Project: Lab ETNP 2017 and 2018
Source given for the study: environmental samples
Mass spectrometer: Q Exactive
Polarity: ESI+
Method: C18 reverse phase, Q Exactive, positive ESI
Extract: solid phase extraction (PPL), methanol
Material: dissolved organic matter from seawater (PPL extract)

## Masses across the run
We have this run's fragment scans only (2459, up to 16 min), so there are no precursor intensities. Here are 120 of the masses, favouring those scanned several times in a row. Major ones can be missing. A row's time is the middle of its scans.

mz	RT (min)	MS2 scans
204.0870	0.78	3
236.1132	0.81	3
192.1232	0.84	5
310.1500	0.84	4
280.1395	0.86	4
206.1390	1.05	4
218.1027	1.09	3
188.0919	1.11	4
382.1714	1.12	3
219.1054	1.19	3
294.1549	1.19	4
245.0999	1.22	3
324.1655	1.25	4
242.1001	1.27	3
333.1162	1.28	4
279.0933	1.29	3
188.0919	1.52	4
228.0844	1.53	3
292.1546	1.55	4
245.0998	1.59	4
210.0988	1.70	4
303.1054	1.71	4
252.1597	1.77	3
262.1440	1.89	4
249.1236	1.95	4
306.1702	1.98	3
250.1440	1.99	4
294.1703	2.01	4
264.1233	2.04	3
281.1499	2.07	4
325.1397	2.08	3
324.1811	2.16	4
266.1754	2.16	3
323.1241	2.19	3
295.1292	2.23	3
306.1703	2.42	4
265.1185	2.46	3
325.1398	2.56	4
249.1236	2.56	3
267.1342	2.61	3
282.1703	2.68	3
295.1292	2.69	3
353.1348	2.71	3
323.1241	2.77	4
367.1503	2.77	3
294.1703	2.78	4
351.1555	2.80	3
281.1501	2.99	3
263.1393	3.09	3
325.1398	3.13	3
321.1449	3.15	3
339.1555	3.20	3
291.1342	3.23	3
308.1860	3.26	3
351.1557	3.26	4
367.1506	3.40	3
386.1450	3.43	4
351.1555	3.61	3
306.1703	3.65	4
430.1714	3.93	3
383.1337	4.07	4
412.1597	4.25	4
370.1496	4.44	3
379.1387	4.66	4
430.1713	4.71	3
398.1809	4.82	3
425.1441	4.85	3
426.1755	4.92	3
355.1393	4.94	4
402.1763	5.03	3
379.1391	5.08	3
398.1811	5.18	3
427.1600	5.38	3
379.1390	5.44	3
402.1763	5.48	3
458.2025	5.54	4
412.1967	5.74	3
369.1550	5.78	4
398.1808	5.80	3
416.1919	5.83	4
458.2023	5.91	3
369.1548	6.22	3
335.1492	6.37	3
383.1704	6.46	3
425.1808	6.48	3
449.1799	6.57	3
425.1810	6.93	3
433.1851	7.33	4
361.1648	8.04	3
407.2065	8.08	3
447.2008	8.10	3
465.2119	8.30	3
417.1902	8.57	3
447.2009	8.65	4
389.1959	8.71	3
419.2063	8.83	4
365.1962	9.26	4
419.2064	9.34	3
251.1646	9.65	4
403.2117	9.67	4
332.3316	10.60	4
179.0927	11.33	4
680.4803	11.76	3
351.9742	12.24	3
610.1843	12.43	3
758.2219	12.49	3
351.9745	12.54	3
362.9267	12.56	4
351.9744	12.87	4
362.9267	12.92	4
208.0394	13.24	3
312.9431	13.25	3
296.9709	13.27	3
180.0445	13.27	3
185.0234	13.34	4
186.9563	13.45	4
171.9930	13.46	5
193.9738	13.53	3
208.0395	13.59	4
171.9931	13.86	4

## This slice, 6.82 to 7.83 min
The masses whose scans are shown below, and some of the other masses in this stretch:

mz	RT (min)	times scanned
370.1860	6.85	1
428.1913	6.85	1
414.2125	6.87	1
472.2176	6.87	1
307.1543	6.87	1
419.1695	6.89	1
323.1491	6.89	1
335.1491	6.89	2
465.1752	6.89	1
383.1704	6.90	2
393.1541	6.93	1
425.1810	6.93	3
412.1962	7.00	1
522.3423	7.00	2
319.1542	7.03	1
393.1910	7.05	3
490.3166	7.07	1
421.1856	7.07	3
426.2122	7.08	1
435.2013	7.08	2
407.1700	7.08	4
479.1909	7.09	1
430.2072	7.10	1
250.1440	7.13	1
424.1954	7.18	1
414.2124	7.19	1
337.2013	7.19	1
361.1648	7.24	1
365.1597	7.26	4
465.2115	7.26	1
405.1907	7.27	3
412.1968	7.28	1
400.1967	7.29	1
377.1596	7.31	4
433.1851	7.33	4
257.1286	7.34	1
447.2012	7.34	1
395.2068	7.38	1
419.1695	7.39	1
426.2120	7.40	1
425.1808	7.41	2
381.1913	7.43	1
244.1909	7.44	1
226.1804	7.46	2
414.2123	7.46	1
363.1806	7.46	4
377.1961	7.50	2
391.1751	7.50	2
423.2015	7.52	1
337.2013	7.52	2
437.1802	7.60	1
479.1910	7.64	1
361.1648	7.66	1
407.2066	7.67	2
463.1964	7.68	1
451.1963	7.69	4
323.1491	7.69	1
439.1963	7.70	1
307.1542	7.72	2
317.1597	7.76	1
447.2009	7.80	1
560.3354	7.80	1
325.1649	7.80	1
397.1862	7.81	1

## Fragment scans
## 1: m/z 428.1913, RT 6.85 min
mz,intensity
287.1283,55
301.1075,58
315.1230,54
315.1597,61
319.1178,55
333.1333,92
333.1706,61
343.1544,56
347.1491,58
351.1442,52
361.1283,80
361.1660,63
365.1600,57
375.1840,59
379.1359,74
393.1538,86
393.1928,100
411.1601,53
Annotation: Ion C20H30NO9+, likely [M+NH4]+ of C20H26O9; structure open.
Fragment ions: m/z 287.1283 C17H19O4+; m/z 301.1075 C17H17O5+; m/z 315.1230 C18H19O5+; m/z 315.1597 C19H23O4+; m/z 319.1178 C17H19O6+; m/z 333.1333 C18H21O6+; m/z 333.1706 C19H25O5+; m/z 347.1491 C19H23O6+; m/z 351.1442 C18H23O7+; m/z 361.1283 C19H21O7+; m/z 365.1600 C19H25O7+; m/z 393.1538 C20H25O8+

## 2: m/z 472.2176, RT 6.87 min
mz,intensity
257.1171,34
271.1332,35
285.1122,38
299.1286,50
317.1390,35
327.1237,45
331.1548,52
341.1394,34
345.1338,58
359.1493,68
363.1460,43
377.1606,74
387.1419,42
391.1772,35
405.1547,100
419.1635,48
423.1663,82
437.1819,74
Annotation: Ion C22H34NO10+, likely [M+NH4]+ of C22H30O10; structure open.
Fragment ions: m/z 257.1171 C16H17O3+; m/z 327.1237 C19H19O5+; m/z 331.1548 C19H23O5+; m/z 341.1394 C20H21O5+; m/z 345.1338 C19H21O6+; m/z 359.1493 C20H23O6+; m/z 377.1606 C20H25O7+; m/z 405.1547 C21H25O8+; m/z 423.1663 C21H27O9+; m/z 437.1819 C22H29O9+

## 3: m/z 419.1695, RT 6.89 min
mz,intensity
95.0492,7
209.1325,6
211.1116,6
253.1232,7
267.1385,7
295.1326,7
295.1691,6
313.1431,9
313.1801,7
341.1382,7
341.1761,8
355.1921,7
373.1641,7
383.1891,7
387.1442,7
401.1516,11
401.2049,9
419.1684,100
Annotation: Tentative composition C22H27O8+. This scan alone may not settle the call.
Fragment ions: m/z 95.0492 C6H7O+; m/z 209.1325 C16H17+; m/z 211.1116 C15H15O+; m/z 253.1232 C17H17O2+; m/z 267.1385 C18H19O2+; m/z 295.1326 C19H19O3+; m/z 295.1691 C20H23O2+; m/z 313.1431 C19H21O4+; m/z 313.1801 C20H25O3+; m/z 341.1382 C20H21O5+; m/z 341.1761 C21H25O4+; m/z 373.1641 C21H25O6+; m/z 387.1442 C21H23O7+; m/z 419.1684 precursor

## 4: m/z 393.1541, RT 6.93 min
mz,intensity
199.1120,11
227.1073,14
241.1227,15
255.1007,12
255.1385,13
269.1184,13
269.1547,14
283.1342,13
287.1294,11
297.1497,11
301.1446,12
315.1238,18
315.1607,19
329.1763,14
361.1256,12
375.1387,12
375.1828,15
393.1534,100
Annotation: Ion C20H25O8+, likely [M+H]+ of C20H24O8; structure open.
Fragment ions: m/z 199.1120 C14H15O+; m/z 227.1073 C15H15O2+; m/z 241.1227 C16H17O2+; m/z 255.1385 C17H19O2+; m/z 269.1184 C17H17O3+; m/z 269.1547 C18H21O2+; m/z 283.1342 C18H19O3+; m/z 297.1497 C19H21O3+; m/z 301.1446 C18H21O4+; m/z 315.1238 C18H19O5+; m/z 393.1534 precursor

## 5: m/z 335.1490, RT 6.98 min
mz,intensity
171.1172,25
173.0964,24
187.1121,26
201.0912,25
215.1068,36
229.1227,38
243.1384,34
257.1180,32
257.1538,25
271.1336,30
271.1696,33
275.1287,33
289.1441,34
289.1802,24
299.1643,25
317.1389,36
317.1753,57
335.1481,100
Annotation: Ion C18H23O6+, likely [M+H]+ of C18H22O6; structure open.
Fragment ions: m/z 171.1172 C13H15+; m/z 187.1121 C13H15O+; m/z 201.0912 C13H13O2+; m/z 215.1068 C14H15O2+; m/z 229.1227 C15H17O2+; m/z 243.1384 C16H19O2+; m/z 257.1180 C16H17O3+; m/z 257.1538 C17H21O2+; m/z 271.1336 C17H19O3+; m/z 275.1287 C16H19O4+; m/z 289.1441 C17H21O4+; m/z 317.1389 C18H21O5+; m/z 335.1481 precursor

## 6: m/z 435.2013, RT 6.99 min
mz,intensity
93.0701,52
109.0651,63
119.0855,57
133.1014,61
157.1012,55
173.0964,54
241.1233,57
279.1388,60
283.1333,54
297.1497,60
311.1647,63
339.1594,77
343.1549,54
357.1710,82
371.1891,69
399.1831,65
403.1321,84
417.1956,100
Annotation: Ion C23H31O8+, likely [M+H]+ of C23H30O8; structure open. This scan alone may not settle the call.
Fragment ions: m/z 93.0701 C7H9+; m/z 109.0651 C7H9O+; m/z 119.0855 C9H11+; m/z 133.1014 C10H13+; m/z 157.1012 C12H13+; m/z 241.1233 C16H17O2+; m/z 283.1333 C18H19O3+; m/z 297.1497 C19H21O3+; m/z 311.1647 C20H23O3+; m/z 339.1594 C21H23O4+; m/z 343.1549 C20H23O5+; m/z 357.1710 C21H25O5+

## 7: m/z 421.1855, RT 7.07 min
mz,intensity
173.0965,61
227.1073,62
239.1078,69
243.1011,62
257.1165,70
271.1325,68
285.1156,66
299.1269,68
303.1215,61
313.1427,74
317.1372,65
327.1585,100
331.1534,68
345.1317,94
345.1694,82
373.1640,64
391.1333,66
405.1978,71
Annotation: Tentative composition C22H29O8+.
Fragment ions: m/z 227.1073 C15H15O2+; m/z 239.1078 C16H15O2+; m/z 243.1011 C15H15O3+; m/z 271.1325 C17H19O3+; m/z 327.1585 C20H23O4+; m/z 331.1534 C19H23O5+; m/z 345.1694 C20H25O5+; m/z 373.1640 C21H25O6+

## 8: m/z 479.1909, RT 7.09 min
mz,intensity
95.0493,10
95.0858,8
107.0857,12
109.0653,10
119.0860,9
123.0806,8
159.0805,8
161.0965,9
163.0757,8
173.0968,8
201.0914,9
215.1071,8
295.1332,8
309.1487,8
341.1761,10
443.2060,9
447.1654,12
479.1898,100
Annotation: Tentative composition C24H31O10+.
Fragment ions: m/z 95.0493 C6H7O+; m/z 95.0858 C7H11+; m/z 107.0857 C8H11+; m/z 109.0653 C7H9O+; m/z 119.0860 C9H11+; m/z 123.0806 C8H11O+; m/z 159.0805 C11H11O+; m/z 161.0965 C11H13O+; m/z 163.0757 C10H11O2+; m/z 201.0914 C13H13O2+; m/z 215.1071 C14H15O2+; m/z 295.1332 C19H19O3+; m/z 309.1487 C20H21O3+; m/z 341.1761 C21H25O4+; m/z 447.1654 C23H27O9+; m/z 479.1898 precursor

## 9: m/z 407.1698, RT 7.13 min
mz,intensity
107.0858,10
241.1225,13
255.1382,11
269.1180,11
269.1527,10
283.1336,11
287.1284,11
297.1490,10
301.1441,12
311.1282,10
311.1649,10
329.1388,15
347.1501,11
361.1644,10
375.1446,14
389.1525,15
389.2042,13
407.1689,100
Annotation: Ion C21H27O8+, likely [M+H]+ of C21H26O8; structure open.
Fragment ions: m/z 107.0858 C8H11+; m/z 241.1225 C16H17O2+; m/z 255.1382 C17H19O2+; m/z 269.1180 C17H17O3+; m/z 283.1336 C18H19O3+; m/z 287.1284 C17H19O4+; m/z 297.1490 C19H21O3+; m/z 301.1441 C18H21O4+; m/z 311.1282 C19H19O4+; m/z 311.1649 C20H23O3+; m/z 329.1388 C19H21O5+; m/z 347.1501 C19H23O6+; m/z 361.1644 C20H25O6+; m/z 375.1446 C20H23O7+; m/z 407.1689 precursor

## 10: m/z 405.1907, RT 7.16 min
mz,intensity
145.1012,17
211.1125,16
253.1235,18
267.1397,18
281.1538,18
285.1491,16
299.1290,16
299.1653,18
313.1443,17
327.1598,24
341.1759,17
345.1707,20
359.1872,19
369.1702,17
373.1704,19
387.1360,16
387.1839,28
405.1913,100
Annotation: Ion C22H29O7+, likely [M+H]+ of C22H28O7; structure open.
Fragment ions: m/z 145.1012 C11H13+; m/z 211.1125 C15H15O+; m/z 253.1235 C17H17O2+; m/z 281.1538 C19H21O2+; m/z 285.1491 C18H21O3+; m/z 299.1290 C18H19O4+; m/z 299.1653 C19H23O3+; m/z 313.1443 C19H21O4+; m/z 327.1598 C20H23O4+; m/z 341.1759 C21H25O4+; m/z 345.1707 C20H25O5+; m/z 359.1872 C21H27O5+; m/z 369.1702 C22H25O5+; m/z 405.1913 precursor

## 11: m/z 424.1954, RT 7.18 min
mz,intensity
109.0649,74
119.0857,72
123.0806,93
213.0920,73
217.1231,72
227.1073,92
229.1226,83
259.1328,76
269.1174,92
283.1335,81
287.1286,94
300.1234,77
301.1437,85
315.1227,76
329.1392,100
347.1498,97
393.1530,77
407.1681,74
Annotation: Reads as calcium adduct ion (CaC15H37O9Na+).

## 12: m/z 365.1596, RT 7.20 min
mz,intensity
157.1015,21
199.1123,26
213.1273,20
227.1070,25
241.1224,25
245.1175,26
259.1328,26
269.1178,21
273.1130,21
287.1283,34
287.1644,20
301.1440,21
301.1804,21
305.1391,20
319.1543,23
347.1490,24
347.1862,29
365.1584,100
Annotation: Ion C19H25O7+, likely [M+H]+ of C19H24O7; structure open.
Fragment ions: m/z 157.1015 C12H13+; m/z 199.1123 C14H15O+; m/z 213.1273 C15H17O+; m/z 227.1070 C15H15O2+; m/z 241.1224 C16H17O2+; m/z 245.1175 C15H17O3+; m/z 259.1328 C16H19O3+; m/z 269.1178 C17H17O3+; m/z 273.1130 C16H17O4+; m/z 287.1283 C17H19O4+; m/z 287.1644 C18H23O3+; m/z 301.1440 C18H21O4+; m/z 305.1391 C17H21O5+; m/z 319.1543 C18H23O5+; m/z 347.1490 C19H23O6+; m/z 365.1584 precursor

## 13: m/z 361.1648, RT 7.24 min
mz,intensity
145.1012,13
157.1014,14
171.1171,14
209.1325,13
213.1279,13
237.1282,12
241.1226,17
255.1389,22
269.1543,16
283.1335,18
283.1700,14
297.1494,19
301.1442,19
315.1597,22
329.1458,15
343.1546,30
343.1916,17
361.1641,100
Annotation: Ion formula C20H25O6+; adduct and structure open.
Fragment ions: m/z 145.1012 C11H13+; m/z 157.1014 C12H13+; m/z 171.1171 C13H15+; m/z 209.1325 C16H17+; m/z 213.1279 C15H17O+; m/z 237.1282 C17H17O+; m/z 241.1226 C16H17O2+; m/z 255.1389 C17H19O2+; m/z 269.1543 C18H21O2+; m/z 283.1335 C18H19O3+; m/z 283.1700 C19H23O2+; m/z 297.1494 C19H21O3+; m/z 301.1442 C18H21O4+; m/z 315.1597 C19H23O4+; m/z 343.1546 C20H23O5+; m/z 361.1641 precursor

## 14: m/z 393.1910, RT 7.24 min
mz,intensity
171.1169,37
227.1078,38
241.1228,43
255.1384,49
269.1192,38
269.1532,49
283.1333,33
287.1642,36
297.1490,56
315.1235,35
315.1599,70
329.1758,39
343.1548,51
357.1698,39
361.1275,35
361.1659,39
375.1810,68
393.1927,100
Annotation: Ion C21H29O7+, likely [M+H]+ of C21H28O7; structure open.
Fragment ions: m/z 171.1169 C13H15+; m/z 227.1078 C15H15O2+; m/z 241.1228 C16H17O2+; m/z 255.1384 C17H19O2+; m/z 269.1532 C18H21O2+; m/z 283.1333 C18H19O3+; m/z 287.1642 C18H23O3+; m/z 297.1490 C19H21O3+; m/z 315.1235 C18H19O5+; m/z 315.1599 C19H23O4+; m/z 329.1758 C20H25O4+; m/z 343.1548 C20H23O5+; m/z 357.1698 C21H25O5+; m/z 361.1659 C20H25O6+; m/z 375.1810 C21H27O6+; m/z 393.1927 precursor

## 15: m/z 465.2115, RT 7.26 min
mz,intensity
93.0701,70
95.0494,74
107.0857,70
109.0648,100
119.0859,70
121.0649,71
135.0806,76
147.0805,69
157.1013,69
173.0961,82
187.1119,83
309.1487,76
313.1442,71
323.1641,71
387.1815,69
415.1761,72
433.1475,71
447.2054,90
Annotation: Tentative composition C24H33O9+.
Chance of each structure for C24H32O9 [M+H]+: 0.13 Renillafoulin A, CC(=O)OC1CCC(C)=CC2OC(=O)C(C)C2(O)C(OC(C)=O)C2C(C)(O)C(=O)C=CC12C; 0.87 other
Fragment ions: m/z 93.0701 C7H9+; m/z 95.0494 C6H7O+; m/z 107.0857 C8H11+; m/z 109.0648 C7H9O+; m/z 119.0859 C9H11+; m/z 121.0649 C8H9O+; m/z 135.0806 C9H11O+; m/z 147.0805 C10H11O+; m/z 157.1013 C12H13+; m/z 187.1119 C13H15O+; m/z 313.1442 C19H21O4+; m/z 323.1641 C21H23O3+; m/z 387.1815 C22H27O6+; m/z 415.1761 C23H27O7+

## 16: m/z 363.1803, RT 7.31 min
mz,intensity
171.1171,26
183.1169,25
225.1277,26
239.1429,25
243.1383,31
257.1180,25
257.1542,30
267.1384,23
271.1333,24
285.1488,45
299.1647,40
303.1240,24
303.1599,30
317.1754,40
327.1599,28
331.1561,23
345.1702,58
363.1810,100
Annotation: Ion C20H27O6+, likely [M+H]+ of C20H26O6; structure open.
Fragment ions: m/z 171.1171 C13H15+; m/z 183.1169 C14H15+; m/z 225.1277 C16H17O+; m/z 239.1429 C17H19O+; m/z 243.1383 C16H19O2+; m/z 257.1180 C16H17O3+; m/z 257.1542 C17H21O2+; m/z 267.1384 C18H19O2+; m/z 271.1333 C17H19O3+; m/z 285.1488 C18H21O3+; m/z 299.1647 C19H23O3+; m/z 303.1240 C17H19O5+; m/z 303.1599 C18H23O4+; m/z 317.1754 C19H25O4+; m/z 327.1599 C20H23O4+; m/z 345.1702 C20H25O5+; m/z 363.1810 precursor

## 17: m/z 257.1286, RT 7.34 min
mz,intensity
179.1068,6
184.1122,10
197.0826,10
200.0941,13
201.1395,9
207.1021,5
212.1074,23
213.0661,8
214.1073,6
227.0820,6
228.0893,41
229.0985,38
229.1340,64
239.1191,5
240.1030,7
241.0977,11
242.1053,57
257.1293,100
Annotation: Ion formula C15H17N2O2+; adduct and structure open.
Fragment ions: m/z 179.1068 C11H15O2+; m/z 184.1122 C13H14N+; m/z 200.0941 C12H12N2O+•; m/z 201.1395 C13H17N2+; m/z 212.1074 C14H14NO+; m/z 213.0661 C12H9N2O2+; m/z 227.0820 C13H11N2O2+; m/z 228.0893 C13H12N2O2+•; m/z 229.0985 C13H13N2O2+; m/z 229.1340 C14H17N2O+; m/z 239.1191 C15H15N2O+; m/z 240.1030 C15H14NO2+; m/z 241.0977 C14H13N2O2+; m/z 242.1053 C14H14N2O2+•; m/z 257.1293 precursor

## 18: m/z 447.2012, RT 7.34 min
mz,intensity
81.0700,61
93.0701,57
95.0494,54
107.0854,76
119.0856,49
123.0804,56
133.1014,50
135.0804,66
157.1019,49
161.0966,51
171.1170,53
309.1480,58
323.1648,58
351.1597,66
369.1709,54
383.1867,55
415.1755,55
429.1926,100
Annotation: Ion formula C24H31O8+; adduct and structure open.
Fragment ions: m/z 81.0700 C6H9+; m/z 93.0701 C7H9+; m/z 95.0494 C6H7O+; m/z 107.0854 C8H11+; m/z 119.0856 C9H11+; m/z 123.0804 C8H11O+; m/z 133.1014 C10H13+; m/z 135.0804 C9H11O+; m/z 157.1019 C12H13+; m/z 161.0966 C11H13O+; m/z 171.1170 C13H15+; m/z 309.1480 C20H21O3+; m/z 323.1648 C21H23O3+; m/z 351.1597 C22H23O4+; m/z 369.1709 C22H25O5+; m/z 383.1867 C23H27O5+; m/z 415.1755 C23H27O7+; m/z 429.1926 C24H29O7+

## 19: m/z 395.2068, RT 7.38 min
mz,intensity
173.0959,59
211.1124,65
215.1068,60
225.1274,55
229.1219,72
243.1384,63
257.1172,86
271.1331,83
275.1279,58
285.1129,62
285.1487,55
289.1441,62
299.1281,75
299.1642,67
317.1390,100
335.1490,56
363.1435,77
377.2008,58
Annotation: Ion C21H31O7+, likely [M+H]+ of C21H30O7; structure open.
Fragment ions: m/z 211.1124 C15H15O+; m/z 215.1068 C14H15O2+; m/z 229.1219 C15H17O2+; m/z 243.1384 C16H19O2+; m/z 275.1279 C16H19O4+; m/z 285.1487 C18H21O3+; m/z 289.1441 C17H21O4+; m/z 299.1281 C18H19O4+; m/z 299.1642 C19H23O3+; m/z 317.1390 C18H21O5+; m/z 335.1490 C18H23O6+

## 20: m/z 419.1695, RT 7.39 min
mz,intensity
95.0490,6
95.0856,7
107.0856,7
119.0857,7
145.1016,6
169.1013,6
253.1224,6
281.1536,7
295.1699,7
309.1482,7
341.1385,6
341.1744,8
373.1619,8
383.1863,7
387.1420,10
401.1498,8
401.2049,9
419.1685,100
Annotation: Tentative composition C22H27O8+. This scan alone may not settle the call.
Fragment ions: m/z 95.0490 C6H7O+; m/z 95.0856 C7H11+; m/z 107.0856 C8H11+; m/z 119.0857 C9H11+; m/z 145.1016 C11H13+; m/z 169.1013 C13H13+; m/z 253.1224 C17H17O2+; m/z 281.1536 C19H21O2+; m/z 295.1699 C20H23O2+; m/z 309.1482 C20H21O3+; m/z 341.1385 C20H21O5+; m/z 341.1744 C21H25O4+; m/z 419.1685 precursor

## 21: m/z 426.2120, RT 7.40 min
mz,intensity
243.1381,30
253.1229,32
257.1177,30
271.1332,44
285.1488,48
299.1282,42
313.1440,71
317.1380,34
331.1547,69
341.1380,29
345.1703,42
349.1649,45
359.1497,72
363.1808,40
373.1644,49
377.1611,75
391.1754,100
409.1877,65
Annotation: Ion C21H32NO8+, likely [M+NH4]+ of C21H28O8; structure open.
Fragment ions: m/z 243.1381 C16H19O2+; m/z 285.1488 C18H21O3+; m/z 299.1282 C18H19O4+; m/z 313.1440 C19H21O4+; m/z 317.1380 C18H21O5+; m/z 331.1547 C19H23O5+; m/z 341.1380 C20H21O5+; m/z 345.1703 C20H25O5+; m/z 349.1649 C19H25O6+; m/z 359.1497 C20H23O6+; m/z 363.1808 C20H27O6+; m/z 373.1644 C21H25O6+; m/z 377.1611 C20H25O7+; m/z 391.1754 C21H27O7+; m/z 409.1877 C21H29O8+

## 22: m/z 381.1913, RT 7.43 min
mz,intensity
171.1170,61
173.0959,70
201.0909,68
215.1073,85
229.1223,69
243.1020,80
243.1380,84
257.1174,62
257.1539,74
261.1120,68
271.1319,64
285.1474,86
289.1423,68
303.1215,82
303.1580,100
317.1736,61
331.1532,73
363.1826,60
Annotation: Ion C20H29O7+, likely [M+H]+ of C20H28O7; structure open. This scan alone may not settle the call.
Fragment ions: m/z 171.1170 C13H15+; m/z 201.0909 C13H13O2+; m/z 215.1073 C14H15O2+; m/z 229.1223 C15H17O2+; m/z 243.1380 C16H19O2+; m/z 257.1539 C17H21O2+; m/z 261.1120 C15H17O4+

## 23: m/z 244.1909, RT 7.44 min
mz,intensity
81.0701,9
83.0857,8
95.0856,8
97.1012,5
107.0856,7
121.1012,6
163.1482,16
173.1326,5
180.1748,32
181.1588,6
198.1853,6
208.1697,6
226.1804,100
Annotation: Ion C13H26NO3+, likely [M+H]+ of C13H25NO3; structure open.
Chance of each structure for C13H25NO3 [M+H]+: 0.21 13-amino-13-oxotridecanoic acid, NC(=O)CCCCCCCCCCCC(=O)O (in silico); 0.79 other
Fragment ions: m/z 81.0701 C6H9+; m/z 83.0857 C6H11+; m/z 95.0856 C7H11+; m/z 97.1012 C7H13+; m/z 107.0856 C8H11+; m/z 121.1012 C9H13+; m/z 163.1482 C12H19+; m/z 173.1326 C13H17+; m/z 180.1748 C12H22N+; m/z 181.1588 C12H21O+; m/z 198.1853 C12H24NO+; m/z 208.1697 C13H22NO+; m/z 226.1804 C13H24NO2+

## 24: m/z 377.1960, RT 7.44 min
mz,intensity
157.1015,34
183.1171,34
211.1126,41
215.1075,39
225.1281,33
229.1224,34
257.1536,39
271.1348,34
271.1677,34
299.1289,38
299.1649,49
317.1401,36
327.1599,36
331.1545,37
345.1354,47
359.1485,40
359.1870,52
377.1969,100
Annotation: Ion C21H29O6+, likely [M+H]+ of C21H28O6; structure open.
Chance of each structure for C21H28O6 [M+H]+: 0.15 COC1=C(C)C2CC(=O)OC3CC4C(C)CC(=O)C(O)C4(C)C(C1=O)C32C; 0.85 other
Fragment ions: m/z 157.1015 C12H13+; m/z 183.1171 C14H15+; m/z 211.1126 C15H15O+; m/z 215.1075 C14H15O2+; m/z 225.1281 C16H17O+; m/z 229.1224 C15H17O2+; m/z 257.1536 C17H21O2+; m/z 299.1289 C18H19O4+; m/z 299.1649 C19H23O3+; m/z 327.1599 C20H23O4+; m/z 331.1545 C19H23O5+; m/z 359.1870 C21H27O5+; m/z 377.1969 precursor

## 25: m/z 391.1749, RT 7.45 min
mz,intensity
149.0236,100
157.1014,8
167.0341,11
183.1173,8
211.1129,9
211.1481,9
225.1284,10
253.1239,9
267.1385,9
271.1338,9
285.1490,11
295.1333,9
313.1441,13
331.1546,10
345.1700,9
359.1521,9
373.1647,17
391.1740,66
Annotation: Ion C21H27O7+, likely [M+H]+ of C21H26O7; structure open.
Fragment ions: m/z 149.0236 C8H5O3+; m/z 157.1014 C12H13+; m/z 167.0341 C8H7O4+; m/z 183.1173 C14H15+; m/z 211.1129 C15H15O+; m/z 211.1481 C16H19+; m/z 225.1284 C16H17O+; m/z 267.1385 C18H19O2+; m/z 271.1338 C17H19O3+; m/z 285.1490 C18H21O3+; m/z 295.1333 C19H19O3+; m/z 313.1441 C19H21O4+; m/z 331.1546 C19H23O5+; m/z 345.1700 C20H25O5+; m/z 373.1647 C21H25O6+; m/z 391.1740 precursor

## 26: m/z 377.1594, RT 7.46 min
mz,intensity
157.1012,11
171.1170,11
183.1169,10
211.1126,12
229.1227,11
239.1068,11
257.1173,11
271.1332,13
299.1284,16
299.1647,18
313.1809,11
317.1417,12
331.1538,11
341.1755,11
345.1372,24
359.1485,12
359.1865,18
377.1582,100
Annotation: Ion formula C20H25O7+; adduct and structure open. May be an in-source fragment.
Fragment ions: m/z 157.1012 C12H13+; m/z 171.1170 C13H15+; m/z 183.1169 C14H15+; m/z 211.1126 C15H15O+; m/z 229.1227 C15H17O2+; m/z 239.1068 C16H15O2+; m/z 257.1173 C16H17O3+; m/z 271.1332 C17H19O3+; m/z 299.1284 C18H19O4+; m/z 299.1647 C19H23O3+; m/z 331.1538 C19H23O5+; m/z 359.1485 C20H23O6+; m/z 377.1582 precursor

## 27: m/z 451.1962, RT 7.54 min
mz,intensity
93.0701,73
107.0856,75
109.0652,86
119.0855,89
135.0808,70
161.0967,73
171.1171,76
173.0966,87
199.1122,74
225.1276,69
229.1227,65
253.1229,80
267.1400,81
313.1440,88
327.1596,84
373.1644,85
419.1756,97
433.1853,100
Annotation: Tentative composition C23H31O9+.
Fragment ions: m/z 93.0701 C7H9+; m/z 107.0856 C8H11+; m/z 109.0652 C7H9O+; m/z 119.0855 C9H11+; m/z 135.0808 C9H11O+; m/z 161.0967 C11H13O+; m/z 171.1171 C13H15+; m/z 199.1122 C14H15O+; m/z 225.1276 C16H17O+; m/z 229.1227 C15H17O2+; m/z 253.1229 C17H17O2+; m/z 313.1440 C19H21O4+; m/z 327.1596 C20H23O4+; m/z 373.1644 C21H25O6+; m/z 433.1853 C23H29O8+

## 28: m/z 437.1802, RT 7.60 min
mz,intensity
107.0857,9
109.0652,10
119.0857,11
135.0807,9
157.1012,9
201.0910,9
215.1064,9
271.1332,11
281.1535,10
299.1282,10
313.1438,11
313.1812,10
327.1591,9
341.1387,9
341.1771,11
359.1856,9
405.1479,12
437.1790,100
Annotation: Ion C22H29O9+, likely [M+H]+ of C22H28O9; structure open. This scan alone may not settle the call.
Fragment ions: m/z 107.0857 C8H11+; m/z 109.0652 C7H9O+; m/z 119.0857 C9H11+; m/z 135.0807 C9H11O+; m/z 157.1012 C12H13+; m/z 201.0910 C13H13O2+; m/z 215.1064 C14H15O2+; m/z 271.1332 C17H19O3+; m/z 281.1535 C19H21O2+; m/z 299.1282 C18H19O4+; m/z 313.1438 C19H21O4+; m/z 313.1812 C20H25O3+; m/z 327.1591 C20H23O4+; m/z 341.1387 C20H21O5+; m/z 359.1856 C21H27O5+; m/z 437.1790 precursor

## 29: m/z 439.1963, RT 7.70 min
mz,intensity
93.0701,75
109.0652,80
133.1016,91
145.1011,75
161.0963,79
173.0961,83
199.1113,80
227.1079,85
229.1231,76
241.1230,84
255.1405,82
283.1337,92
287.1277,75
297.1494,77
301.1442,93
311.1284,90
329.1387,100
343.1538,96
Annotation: Ion C22H31O9+, likely [M+H]+ of C22H30O9; structure open.
Fragment ions: m/z 93.0701 C7H9+; m/z 109.0652 C7H9O+; m/z 133.1016 C10H13+; m/z 145.1011 C11H13+; m/z 161.0963 C11H13O+; m/z 199.1113 C14H15O+; m/z 227.1079 C15H15O2+; m/z 229.1231 C15H17O2+; m/z 241.1230 C16H17O2+; m/z 287.1277 C17H19O4+; m/z 297.1494 C19H21O3+; m/z 301.1442 C18H21O4+; m/z 311.1284 C19H19O4+; m/z 329.1387 C19H21O5+; m/z 343.1538 C20H23O5+

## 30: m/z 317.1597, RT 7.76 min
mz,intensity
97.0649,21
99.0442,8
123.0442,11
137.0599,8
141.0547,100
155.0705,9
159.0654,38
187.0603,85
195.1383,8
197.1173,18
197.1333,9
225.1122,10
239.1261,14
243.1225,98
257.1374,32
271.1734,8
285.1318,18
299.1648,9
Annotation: Ion C15H25O7+, likely [M+H]+ of C15H24O7; structure open.
Fragment ions: m/z 97.0649 C6H9O+; m/z 99.0442 C5H7O2+; m/z 123.0442 C7H7O2+; m/z 137.0599 C8H9O2+; m/z 141.0547 C7H9O3+; m/z 155.0705 C8H11O3+; m/z 159.0654 C7H11O4+; m/z 187.0603 C8H11O5+; m/z 195.1383 C12H19O2+; m/z 197.1173 C11H17O3+; m/z 225.1122 C12H17O4+; m/z 243.1225 C12H19O5+

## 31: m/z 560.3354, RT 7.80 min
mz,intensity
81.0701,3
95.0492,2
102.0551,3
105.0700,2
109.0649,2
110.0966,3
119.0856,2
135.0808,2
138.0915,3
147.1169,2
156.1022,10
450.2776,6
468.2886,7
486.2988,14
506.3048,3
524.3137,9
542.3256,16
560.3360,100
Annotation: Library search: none. Ranked ion formulas (unconfirmed): C28H51NO8P+, score 0.87; C33H47NNaO5+, score 0.11. Top candidate: [M+H]+ of C28H50NO8P. If C28H51NO8P+: peaks explained: 542.3256 C28H49NO7P+, 524.3137 C28H47NO6P+, 506.3048 C28H45NO5P+, 486.2988 C25H45NO6P+, 468.2886 C25H43NO5P+, 450.2776 C25H41NO4P+, 156.1022 C8H14NO2+, 147.1169 C11H15+, 138.0915 C8H12NO+, 135.0808 C9H11O+, 119.0856 C9H11+, 110.0966 C7H12N+, 109.0649 C7H9O+, 105.0700 C8H9+, 102.0551 C4H8NO2+, 95.0492 C6H7O+, 81.0701 C6H9+. Precursor loses H2O to 542.3256, 2 H2O to 524.3137, 3 H2O to 506.3048.

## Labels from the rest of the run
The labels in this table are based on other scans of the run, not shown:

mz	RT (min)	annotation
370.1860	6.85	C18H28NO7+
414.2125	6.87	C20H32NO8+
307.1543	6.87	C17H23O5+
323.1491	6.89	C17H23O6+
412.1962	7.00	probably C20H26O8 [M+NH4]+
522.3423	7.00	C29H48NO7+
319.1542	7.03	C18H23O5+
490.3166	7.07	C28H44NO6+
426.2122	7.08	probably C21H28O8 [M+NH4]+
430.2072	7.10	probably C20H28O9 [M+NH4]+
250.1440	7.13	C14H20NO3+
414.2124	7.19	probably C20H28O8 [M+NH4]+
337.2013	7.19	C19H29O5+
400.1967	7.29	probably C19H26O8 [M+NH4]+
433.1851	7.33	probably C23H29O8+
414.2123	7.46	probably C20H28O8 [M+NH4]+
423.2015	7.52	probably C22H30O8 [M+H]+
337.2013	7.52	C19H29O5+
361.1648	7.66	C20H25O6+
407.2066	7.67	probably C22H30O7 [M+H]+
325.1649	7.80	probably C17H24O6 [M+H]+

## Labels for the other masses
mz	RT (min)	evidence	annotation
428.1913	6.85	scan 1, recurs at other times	probably C20H26O9 [M+NH4]+ (perhaps background, or a peak's tail)
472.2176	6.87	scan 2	probably C22H30O10 [M+NH4]+
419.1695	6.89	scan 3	tentatively C22H27O8+
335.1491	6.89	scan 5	probably C18H22O6 [M+H]+
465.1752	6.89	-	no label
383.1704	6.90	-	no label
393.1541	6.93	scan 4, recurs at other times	probably C20H24O8 [M+H]+ (perhaps background, or a peak's tail)
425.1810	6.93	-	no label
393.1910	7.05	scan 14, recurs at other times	probably C21H28O7 [M+H]+ (perhaps background, or a peak's tail)
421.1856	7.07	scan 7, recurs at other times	tentatively C22H29O8+ (perhaps background, or a peak's tail)
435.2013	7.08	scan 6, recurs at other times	probably C23H30O8 [M+H]+ (perhaps background, or a peak's tail)
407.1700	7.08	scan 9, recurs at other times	probably C21H26O8 [M+H]+ (perhaps background, or a peak's tail)
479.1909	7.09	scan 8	tentatively C24H31O10+
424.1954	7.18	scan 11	probably a calcium adduct ion
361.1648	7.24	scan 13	C20H25O6+
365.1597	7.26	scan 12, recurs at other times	probably C19H24O7 [M+H]+ (perhaps background, or a peak's tail)
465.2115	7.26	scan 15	tentatively C24H33O9+
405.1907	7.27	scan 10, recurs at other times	probably C22H28O7 [M+H]+ (perhaps background, or a peak's tail)
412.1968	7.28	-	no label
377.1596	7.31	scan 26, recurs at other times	C20H25O7+ (perhaps background, or a peak's tail)
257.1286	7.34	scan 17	C15H17N2O2+
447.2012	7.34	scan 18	C24H31O8+
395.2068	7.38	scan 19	probably C21H30O7 [M+H]+
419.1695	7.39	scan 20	tentatively C22H27O8+
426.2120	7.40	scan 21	probably C21H28O8 [M+NH4]+
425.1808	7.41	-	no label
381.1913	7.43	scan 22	probably C20H28O7 [M+H]+
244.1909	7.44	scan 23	probably C13H25NO3 [M+H]+
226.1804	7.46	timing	probably [M+H-H2O]+ of the molecule that gives 244.1909 (C13H25NO3)
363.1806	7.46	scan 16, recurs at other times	probably C20H26O6 [M+H]+ (perhaps background, or a peak's tail)
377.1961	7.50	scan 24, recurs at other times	probably C21H28O6 [M+H]+ (perhaps background, or a peak's tail)
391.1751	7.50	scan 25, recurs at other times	probably C21H26O7 [M+H]+ (perhaps background, or a peak's tail)
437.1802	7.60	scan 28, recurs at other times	probably C22H28O9 [M+H]+ (perhaps background, or a peak's tail)
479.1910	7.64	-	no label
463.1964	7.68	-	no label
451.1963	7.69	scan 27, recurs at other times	tentatively C23H31O9+ (perhaps background, or a peak's tail)
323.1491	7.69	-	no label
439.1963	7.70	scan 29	probably C22H30O9 [M+H]+
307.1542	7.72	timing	probably [M+H-H2O]+ of the molecule that gives 325.1649 (C17H24O6)
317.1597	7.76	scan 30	probably C15H24O7 [M+H]+
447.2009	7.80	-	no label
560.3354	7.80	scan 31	no label
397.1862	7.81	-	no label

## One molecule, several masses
- At 7.44 min, 2 masses probably come from one molecule, C13H25NO3: 244.1909 [M+H]+ and 226.1804 [M+H-H2O]+.
- At 7.80 min, 2 masses probably come from one molecule, C17H24O6: 325.1649 [M+H]+ and 307.1542 [M+H-H2O]+.